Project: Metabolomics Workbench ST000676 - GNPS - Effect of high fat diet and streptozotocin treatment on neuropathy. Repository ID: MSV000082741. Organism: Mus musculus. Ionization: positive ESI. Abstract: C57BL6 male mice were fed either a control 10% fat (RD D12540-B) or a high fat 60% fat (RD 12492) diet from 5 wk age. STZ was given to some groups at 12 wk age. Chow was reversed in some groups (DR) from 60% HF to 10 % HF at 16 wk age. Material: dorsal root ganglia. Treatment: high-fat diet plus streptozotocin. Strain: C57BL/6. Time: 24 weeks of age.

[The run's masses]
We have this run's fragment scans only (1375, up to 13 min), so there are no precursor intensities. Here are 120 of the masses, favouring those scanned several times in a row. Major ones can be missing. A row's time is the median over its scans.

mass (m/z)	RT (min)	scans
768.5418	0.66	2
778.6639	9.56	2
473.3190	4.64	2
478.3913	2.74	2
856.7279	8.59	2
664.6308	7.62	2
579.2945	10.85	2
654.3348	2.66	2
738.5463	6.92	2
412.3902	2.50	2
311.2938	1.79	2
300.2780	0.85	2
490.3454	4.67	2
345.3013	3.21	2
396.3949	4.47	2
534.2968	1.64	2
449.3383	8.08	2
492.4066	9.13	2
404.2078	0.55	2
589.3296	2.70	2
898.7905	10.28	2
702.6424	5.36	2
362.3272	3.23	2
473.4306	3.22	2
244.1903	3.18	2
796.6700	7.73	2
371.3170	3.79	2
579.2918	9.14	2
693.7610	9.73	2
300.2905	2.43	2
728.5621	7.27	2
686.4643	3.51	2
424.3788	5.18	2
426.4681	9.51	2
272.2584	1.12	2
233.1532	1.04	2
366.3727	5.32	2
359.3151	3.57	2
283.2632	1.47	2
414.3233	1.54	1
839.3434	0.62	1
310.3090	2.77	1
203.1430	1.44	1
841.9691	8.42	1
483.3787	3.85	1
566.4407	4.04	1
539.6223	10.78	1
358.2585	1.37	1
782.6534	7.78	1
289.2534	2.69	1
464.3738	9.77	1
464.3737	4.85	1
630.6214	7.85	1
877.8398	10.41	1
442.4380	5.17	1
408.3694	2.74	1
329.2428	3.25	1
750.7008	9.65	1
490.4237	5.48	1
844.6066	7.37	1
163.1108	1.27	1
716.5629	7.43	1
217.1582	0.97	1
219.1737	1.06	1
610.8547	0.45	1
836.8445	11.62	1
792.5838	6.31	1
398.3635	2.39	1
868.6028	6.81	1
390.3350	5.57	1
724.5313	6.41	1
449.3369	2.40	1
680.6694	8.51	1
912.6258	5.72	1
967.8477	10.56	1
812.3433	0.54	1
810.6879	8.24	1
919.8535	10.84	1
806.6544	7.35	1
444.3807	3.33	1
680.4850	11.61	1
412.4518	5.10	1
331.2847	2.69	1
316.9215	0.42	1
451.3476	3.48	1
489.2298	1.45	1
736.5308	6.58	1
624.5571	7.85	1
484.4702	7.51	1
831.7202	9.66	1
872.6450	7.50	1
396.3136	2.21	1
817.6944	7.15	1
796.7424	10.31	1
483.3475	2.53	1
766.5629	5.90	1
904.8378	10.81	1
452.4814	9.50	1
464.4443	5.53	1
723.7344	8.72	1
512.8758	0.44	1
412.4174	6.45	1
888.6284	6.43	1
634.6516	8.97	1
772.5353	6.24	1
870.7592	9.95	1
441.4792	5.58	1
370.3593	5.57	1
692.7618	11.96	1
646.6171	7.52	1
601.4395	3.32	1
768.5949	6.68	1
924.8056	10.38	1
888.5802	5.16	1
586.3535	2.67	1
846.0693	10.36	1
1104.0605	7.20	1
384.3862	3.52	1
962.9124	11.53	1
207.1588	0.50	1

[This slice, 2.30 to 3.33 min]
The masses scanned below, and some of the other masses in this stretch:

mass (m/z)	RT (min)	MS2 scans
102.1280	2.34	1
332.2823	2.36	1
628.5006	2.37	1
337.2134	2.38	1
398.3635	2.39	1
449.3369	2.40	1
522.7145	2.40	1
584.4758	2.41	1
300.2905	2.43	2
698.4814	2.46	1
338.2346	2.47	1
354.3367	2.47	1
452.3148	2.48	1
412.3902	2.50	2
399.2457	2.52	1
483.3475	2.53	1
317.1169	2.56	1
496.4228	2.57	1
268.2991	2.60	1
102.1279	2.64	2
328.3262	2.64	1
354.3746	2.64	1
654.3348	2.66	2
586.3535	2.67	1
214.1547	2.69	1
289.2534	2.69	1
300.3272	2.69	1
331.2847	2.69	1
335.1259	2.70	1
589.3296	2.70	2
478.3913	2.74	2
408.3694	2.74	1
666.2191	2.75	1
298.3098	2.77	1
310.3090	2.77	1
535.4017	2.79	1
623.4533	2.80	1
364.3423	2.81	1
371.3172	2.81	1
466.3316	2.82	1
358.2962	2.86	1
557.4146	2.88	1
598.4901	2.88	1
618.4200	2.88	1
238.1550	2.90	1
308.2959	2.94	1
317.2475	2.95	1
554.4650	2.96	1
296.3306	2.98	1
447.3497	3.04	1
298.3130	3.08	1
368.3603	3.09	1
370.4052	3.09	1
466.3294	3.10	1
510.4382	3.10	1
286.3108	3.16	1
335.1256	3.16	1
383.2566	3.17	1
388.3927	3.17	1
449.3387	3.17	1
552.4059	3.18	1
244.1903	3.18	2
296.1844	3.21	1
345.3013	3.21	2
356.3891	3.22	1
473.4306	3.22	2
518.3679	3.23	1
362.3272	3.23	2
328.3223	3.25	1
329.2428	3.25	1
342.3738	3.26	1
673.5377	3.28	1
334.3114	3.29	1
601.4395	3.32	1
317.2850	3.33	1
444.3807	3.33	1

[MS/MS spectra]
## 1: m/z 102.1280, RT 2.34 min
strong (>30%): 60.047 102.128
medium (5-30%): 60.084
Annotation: Best ion formula, uncertain: C6H16N+.

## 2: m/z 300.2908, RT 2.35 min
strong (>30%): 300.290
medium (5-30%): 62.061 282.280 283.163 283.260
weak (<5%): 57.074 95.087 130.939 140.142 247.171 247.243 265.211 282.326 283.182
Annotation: [M+H]+ of C18H37NO2; a weak lead is Palmitoylethanolamide, CCCCCCCCCCCCCCCC(=O)NCCO or something close to it.

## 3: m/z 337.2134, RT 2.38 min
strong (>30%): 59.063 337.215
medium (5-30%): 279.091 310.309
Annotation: Best ion formula, uncertain: C18H29N2O4+. Much of the strong signal is not assigned to this ion.

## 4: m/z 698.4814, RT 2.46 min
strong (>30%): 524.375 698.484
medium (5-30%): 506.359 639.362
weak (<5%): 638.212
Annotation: Candidate ion formulas, none certain: C45H64NO5+ 0.22.

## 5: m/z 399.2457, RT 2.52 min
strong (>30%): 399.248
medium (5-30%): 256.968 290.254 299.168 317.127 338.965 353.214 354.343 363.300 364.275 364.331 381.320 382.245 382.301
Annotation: No confident match or formula.

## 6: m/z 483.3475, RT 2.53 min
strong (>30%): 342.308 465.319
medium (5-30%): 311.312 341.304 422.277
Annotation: Best ion formula, uncertain: C29H48NaO4+. This ion alone may not settle the call.

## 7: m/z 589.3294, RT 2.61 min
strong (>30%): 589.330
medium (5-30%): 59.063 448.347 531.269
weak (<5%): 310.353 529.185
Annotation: Best ion formula, uncertain: C35H45N2O6+. This ion alone may not settle the call.

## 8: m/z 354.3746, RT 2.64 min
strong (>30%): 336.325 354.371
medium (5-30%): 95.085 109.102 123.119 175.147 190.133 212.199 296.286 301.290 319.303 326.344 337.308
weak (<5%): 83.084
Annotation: Mass differences fit C2H4 to 326.344. By mass alone: 109.102 C8H13+, 95.085 C7H11+, 83.084 C6H11+.

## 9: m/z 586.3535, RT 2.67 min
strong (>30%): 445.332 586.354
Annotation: Best ion formula, uncertain: C30H53NO8P+. Class: Glycerophospholipids.
Peak assignments: 445.332 = C28H45O4+; 586.354 = C30H53NO8P+ precursor

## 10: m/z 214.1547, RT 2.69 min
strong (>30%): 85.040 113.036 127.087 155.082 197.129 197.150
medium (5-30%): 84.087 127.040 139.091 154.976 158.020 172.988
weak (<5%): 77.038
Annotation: Candidate ion formulas, none certain: C10H20N3O2+ 0.89. If right, neutral C10H19N3O2, [M+H]+. If C10H20N3O2+: assigned product ions: 197.129 C10H17N2O2+, 155.082 C7H11N2O2+, 127.087 C6H11N2O+, 85.040 C3H5N2O+, 77.038 C6H5+.

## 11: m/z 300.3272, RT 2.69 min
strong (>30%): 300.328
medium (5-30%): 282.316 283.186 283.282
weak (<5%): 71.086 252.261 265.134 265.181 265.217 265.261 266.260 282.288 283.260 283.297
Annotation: Ion formula C19H42NO+; adduct and structure open.
Peak assignments: 71.086 = C5H11+; 282.316 = C19H40N+ (loss of H2O); 300.328 = C19H42NO+ precursor

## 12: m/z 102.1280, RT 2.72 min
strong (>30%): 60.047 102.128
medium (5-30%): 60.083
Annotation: Best ion formula, uncertain: C6H16N+.

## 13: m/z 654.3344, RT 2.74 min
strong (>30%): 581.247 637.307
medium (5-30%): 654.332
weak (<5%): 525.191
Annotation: [M+NH4]+ of C33H50O8P2; best candidate, uncertain: CC(C)(C)c1ccc(OP2(=O)OCC3(CO2)COP(=O)(Oc2ccc(C(C)(C)C)cc2C(C)(C)C)OC3)c(C(C)(C)C)c1.
Peak assignments: 581.247 = C29H43O8P2+ (loss of C4H11N); 637.307 = C33H51O8P2+ (loss of NH3); 654.332 = C33H54NO8P2+ precursor
Structure candidates for C33H50O8P2 [M+NH4]+, most likely first: 0.61 CC(C)(C)c1ccc(OP2(=O)OCC3(CO2)COP(=O)(Oc2ccc(C(C)(C)C)cc2C(C)(C)C)OC3)c(C(C)(C)C)c1; 0.39 other

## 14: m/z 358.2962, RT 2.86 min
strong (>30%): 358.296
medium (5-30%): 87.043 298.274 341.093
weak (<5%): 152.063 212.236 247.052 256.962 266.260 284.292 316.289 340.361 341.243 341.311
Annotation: Ion formula C20H40NO4+; adduct and structure open.
Peak assignments: 87.043 = C4H7O2+; 212.236 = C14H30N+; 298.274 = C18H36NO2+ (loss of C2H4O2); 358.296 = C20H40NO4+ precursor

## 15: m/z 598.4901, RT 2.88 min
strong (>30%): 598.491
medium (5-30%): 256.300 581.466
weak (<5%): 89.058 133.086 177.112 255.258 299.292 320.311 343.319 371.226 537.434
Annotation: Ion formula C31H68NO9+; adduct and structure open. Class: Organooxygen compounds.
Peak assignments: 256.300 = C17H38N+; 299.292 = C19H39O2+; 371.226 = C16H35O9+; 537.434 = C29H61O8+ (loss of C2H7NO); 581.466 = C31H65O9+ (loss of NH3); 598.491 = C31H68NO9+ precursor

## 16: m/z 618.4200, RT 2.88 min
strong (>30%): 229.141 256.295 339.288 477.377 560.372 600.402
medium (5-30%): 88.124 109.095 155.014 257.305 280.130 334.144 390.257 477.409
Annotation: Best ion formula, uncertain: C32H61NO8P+. This scan alone may not settle the call.

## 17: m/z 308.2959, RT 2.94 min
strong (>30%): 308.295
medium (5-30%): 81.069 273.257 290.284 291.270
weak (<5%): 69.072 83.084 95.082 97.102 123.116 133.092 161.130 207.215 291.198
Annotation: A weak lead: FA 20:2 amide, C20H37NO, [M+H]+.
Peak assignments: 81.069 = C6H9+; 97.102 = C7H13+; 273.257 = C20H33+ (loss of H2O + NH3); 290.284 = C20H36N+ (loss of H2O); 291.270 = C20H35O+ (loss of NH3); 308.295 = C20H38NO+ precursor

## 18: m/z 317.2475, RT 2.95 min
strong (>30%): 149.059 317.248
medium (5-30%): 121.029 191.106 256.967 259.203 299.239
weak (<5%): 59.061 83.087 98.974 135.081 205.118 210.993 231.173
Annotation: Ion formula C21H33O2+; adduct and structure open.
Peak assignments: 121.029 = C7H5O2+; 135.081 = C9H11O+; 149.059 = C9H9O2+; 191.106 = C12H15O2+; 231.173 = C16H23O+ (loss of C5H10O); 299.239 = C21H31O+ (loss of H2O); 317.248 = C21H33O2+ precursor

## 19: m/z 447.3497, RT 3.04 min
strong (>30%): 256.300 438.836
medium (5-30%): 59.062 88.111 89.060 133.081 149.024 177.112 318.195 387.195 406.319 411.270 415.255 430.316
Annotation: Best ion formula, uncertain: C28H47O4+. This scan alone may not settle the call.

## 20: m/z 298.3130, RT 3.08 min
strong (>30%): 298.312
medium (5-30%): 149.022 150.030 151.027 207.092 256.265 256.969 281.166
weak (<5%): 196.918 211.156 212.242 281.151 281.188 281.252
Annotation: Mass differences fit C3H6 to 256.265.

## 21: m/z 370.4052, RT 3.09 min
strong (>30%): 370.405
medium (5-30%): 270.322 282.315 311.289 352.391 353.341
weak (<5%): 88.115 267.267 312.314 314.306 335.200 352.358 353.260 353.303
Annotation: Best ion formula, uncertain: C24H52NO+. This scan alone may not settle the call.

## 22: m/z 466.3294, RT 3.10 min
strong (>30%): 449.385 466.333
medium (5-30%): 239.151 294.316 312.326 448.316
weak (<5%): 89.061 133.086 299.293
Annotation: Ion formula C23H49NO6P+; adduct and structure open.

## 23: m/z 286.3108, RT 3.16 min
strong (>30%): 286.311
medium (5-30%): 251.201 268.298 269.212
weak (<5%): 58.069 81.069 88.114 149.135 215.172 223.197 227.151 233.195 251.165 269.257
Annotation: Mass differences fit H2O to 268.298.

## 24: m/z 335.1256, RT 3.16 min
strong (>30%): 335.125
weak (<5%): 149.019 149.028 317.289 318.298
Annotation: Ion formula C19H20NaO4+; adduct and structure open. This ion alone may not settle the call.

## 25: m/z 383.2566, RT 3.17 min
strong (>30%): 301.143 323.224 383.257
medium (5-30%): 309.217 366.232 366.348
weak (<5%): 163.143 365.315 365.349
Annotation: Ion formula C20H40KO4+; adduct and structure open. This ion alone may not settle the call.

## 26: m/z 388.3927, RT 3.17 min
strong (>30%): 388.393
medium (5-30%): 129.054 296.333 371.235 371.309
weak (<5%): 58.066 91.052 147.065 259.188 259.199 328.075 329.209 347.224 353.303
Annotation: Ion formula C27H50N+; adduct and structure open.

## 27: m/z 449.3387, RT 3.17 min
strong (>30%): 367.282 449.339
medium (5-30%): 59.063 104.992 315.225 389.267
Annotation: Ion formula C26H45N2O4+; adduct and structure open. This ion alone may not settle the call.
Peak assignments: 315.225 = C16H31N2O4+; 367.282 = C22H39O4+ (loss of C4H6N2); 389.267 = C24H37O4+ (loss of C2H8N2); 449.339 = C26H45N2O4+ precursor

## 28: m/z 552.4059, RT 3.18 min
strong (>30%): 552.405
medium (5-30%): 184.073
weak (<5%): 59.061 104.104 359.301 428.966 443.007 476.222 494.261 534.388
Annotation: Ion C28H59NO7P+, likely [M+H]+ of C28H58NO7P; structure open. This scan alone may not settle the call.
Peak assignments: 184.073 = C5H15NO4P+; 552.405 = C28H59NO7P+ precursor

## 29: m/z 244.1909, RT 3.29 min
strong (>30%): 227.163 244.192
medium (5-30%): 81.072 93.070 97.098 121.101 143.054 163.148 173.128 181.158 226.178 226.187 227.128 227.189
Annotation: Ion formula C13H26NO3+; adduct and structure open. This scan alone may not settle the call.

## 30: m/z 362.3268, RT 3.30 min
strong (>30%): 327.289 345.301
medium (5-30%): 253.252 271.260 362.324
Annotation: Probably MG 17:0, C20H40O4, as [M+NH4]+.
Peak assignments: 253.252 = C17H33O+; 327.289 = C20H39O3+ (loss of H2O + NH3); 345.301 = C20H41O4+ (loss of NH3); 362.324 = C20H44NO4+ precursor

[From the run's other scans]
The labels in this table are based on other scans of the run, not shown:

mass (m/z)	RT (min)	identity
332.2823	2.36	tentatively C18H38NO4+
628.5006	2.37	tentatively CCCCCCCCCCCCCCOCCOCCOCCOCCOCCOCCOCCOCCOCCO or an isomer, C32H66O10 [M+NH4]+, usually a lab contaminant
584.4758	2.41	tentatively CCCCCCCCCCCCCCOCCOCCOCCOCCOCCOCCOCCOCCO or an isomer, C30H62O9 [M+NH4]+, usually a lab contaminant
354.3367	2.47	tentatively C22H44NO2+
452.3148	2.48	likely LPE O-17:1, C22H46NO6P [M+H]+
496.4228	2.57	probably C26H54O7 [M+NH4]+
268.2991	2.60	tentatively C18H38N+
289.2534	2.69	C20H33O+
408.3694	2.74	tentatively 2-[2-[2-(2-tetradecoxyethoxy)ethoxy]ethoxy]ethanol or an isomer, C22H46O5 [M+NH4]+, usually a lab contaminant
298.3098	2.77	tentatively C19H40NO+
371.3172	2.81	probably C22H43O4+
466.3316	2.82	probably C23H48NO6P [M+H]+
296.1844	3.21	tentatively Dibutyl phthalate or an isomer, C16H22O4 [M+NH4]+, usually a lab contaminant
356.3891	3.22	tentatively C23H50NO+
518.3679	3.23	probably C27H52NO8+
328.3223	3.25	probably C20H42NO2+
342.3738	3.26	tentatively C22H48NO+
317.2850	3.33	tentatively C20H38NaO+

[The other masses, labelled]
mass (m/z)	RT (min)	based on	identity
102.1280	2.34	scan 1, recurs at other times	tentatively C6H16N+ (perhaps background, or a peak's tail)
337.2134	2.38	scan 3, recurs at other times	tentatively C18H29N2O4+ (the spectrum may be mixed) (perhaps background, or a peak's tail)
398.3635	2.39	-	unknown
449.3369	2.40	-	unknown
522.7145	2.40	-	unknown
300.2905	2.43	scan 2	tentatively Palmitoylethanolamide or an isomer, C18H37NO2 [M+H]+
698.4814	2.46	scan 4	unknown
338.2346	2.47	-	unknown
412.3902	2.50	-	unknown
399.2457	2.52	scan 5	unknown
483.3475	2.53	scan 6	tentatively C29H48NaO4+
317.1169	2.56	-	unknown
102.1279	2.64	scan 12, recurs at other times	tentatively C6H16N+ (perhaps background, or a peak's tail)
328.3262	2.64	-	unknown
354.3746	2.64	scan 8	unknown
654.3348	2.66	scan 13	tentatively CC(C)(C)c1ccc(OP2(=O)OCC3(CO2)COP(=O)(Oc2ccc(C(C)(C)C)cc2C(C)(C)C)OC3)c(C(C)(C)C)c1, C33H50O8P2 [M+NH4]+, usually a lab contaminant
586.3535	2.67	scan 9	tentatively C30H53NO8P+
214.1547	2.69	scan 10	unknown
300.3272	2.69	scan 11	C19H42NO+
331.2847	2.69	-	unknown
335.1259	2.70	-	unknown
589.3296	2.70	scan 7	tentatively C35H45N2O6+
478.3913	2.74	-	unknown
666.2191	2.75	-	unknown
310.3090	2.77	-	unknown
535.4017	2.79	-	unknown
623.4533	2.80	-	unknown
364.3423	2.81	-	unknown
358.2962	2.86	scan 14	C20H40NO4+
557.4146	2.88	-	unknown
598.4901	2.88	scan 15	C31H68NO9+
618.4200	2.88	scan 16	tentatively C32H61NO8P+
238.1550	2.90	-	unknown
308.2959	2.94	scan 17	tentatively FA 20:2 amide, C20H37NO [M+H]+
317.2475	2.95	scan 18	C21H33O2+
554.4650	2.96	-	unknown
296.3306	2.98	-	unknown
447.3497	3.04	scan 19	tentatively C28H47O4+
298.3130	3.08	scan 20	unknown
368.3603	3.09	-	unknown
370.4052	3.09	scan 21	tentatively C24H52NO+
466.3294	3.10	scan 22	probably C23H49NO6P+
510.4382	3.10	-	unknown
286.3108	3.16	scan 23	unknown
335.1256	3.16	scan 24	probably C19H20NaO4+
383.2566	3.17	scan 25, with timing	probably [M+K]+ of the molecule that gives 362.3272 (likely MG 17:0)
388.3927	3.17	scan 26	probably C27H50N+
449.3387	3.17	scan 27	probably C26H45N2O4+
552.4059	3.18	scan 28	probably C28H58NO7P [M+H]+
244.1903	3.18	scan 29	probably C13H26NO3+
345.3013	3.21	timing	probably [M+H]+ of the molecule that gives 362.3272 (likely MG 17:0)
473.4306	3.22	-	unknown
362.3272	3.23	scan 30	likely MG 17:0, C20H40O4 [M+NH4]+
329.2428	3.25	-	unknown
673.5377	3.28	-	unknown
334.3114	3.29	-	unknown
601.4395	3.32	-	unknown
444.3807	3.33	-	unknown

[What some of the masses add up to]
- At 3.23 min, 3 masses probably come from one molecule, likely MG 17:0 (C20H40O4): 362.3272 [M+NH4]+, 345.3013 [M+H]+ and 383.2566 [M+K]+.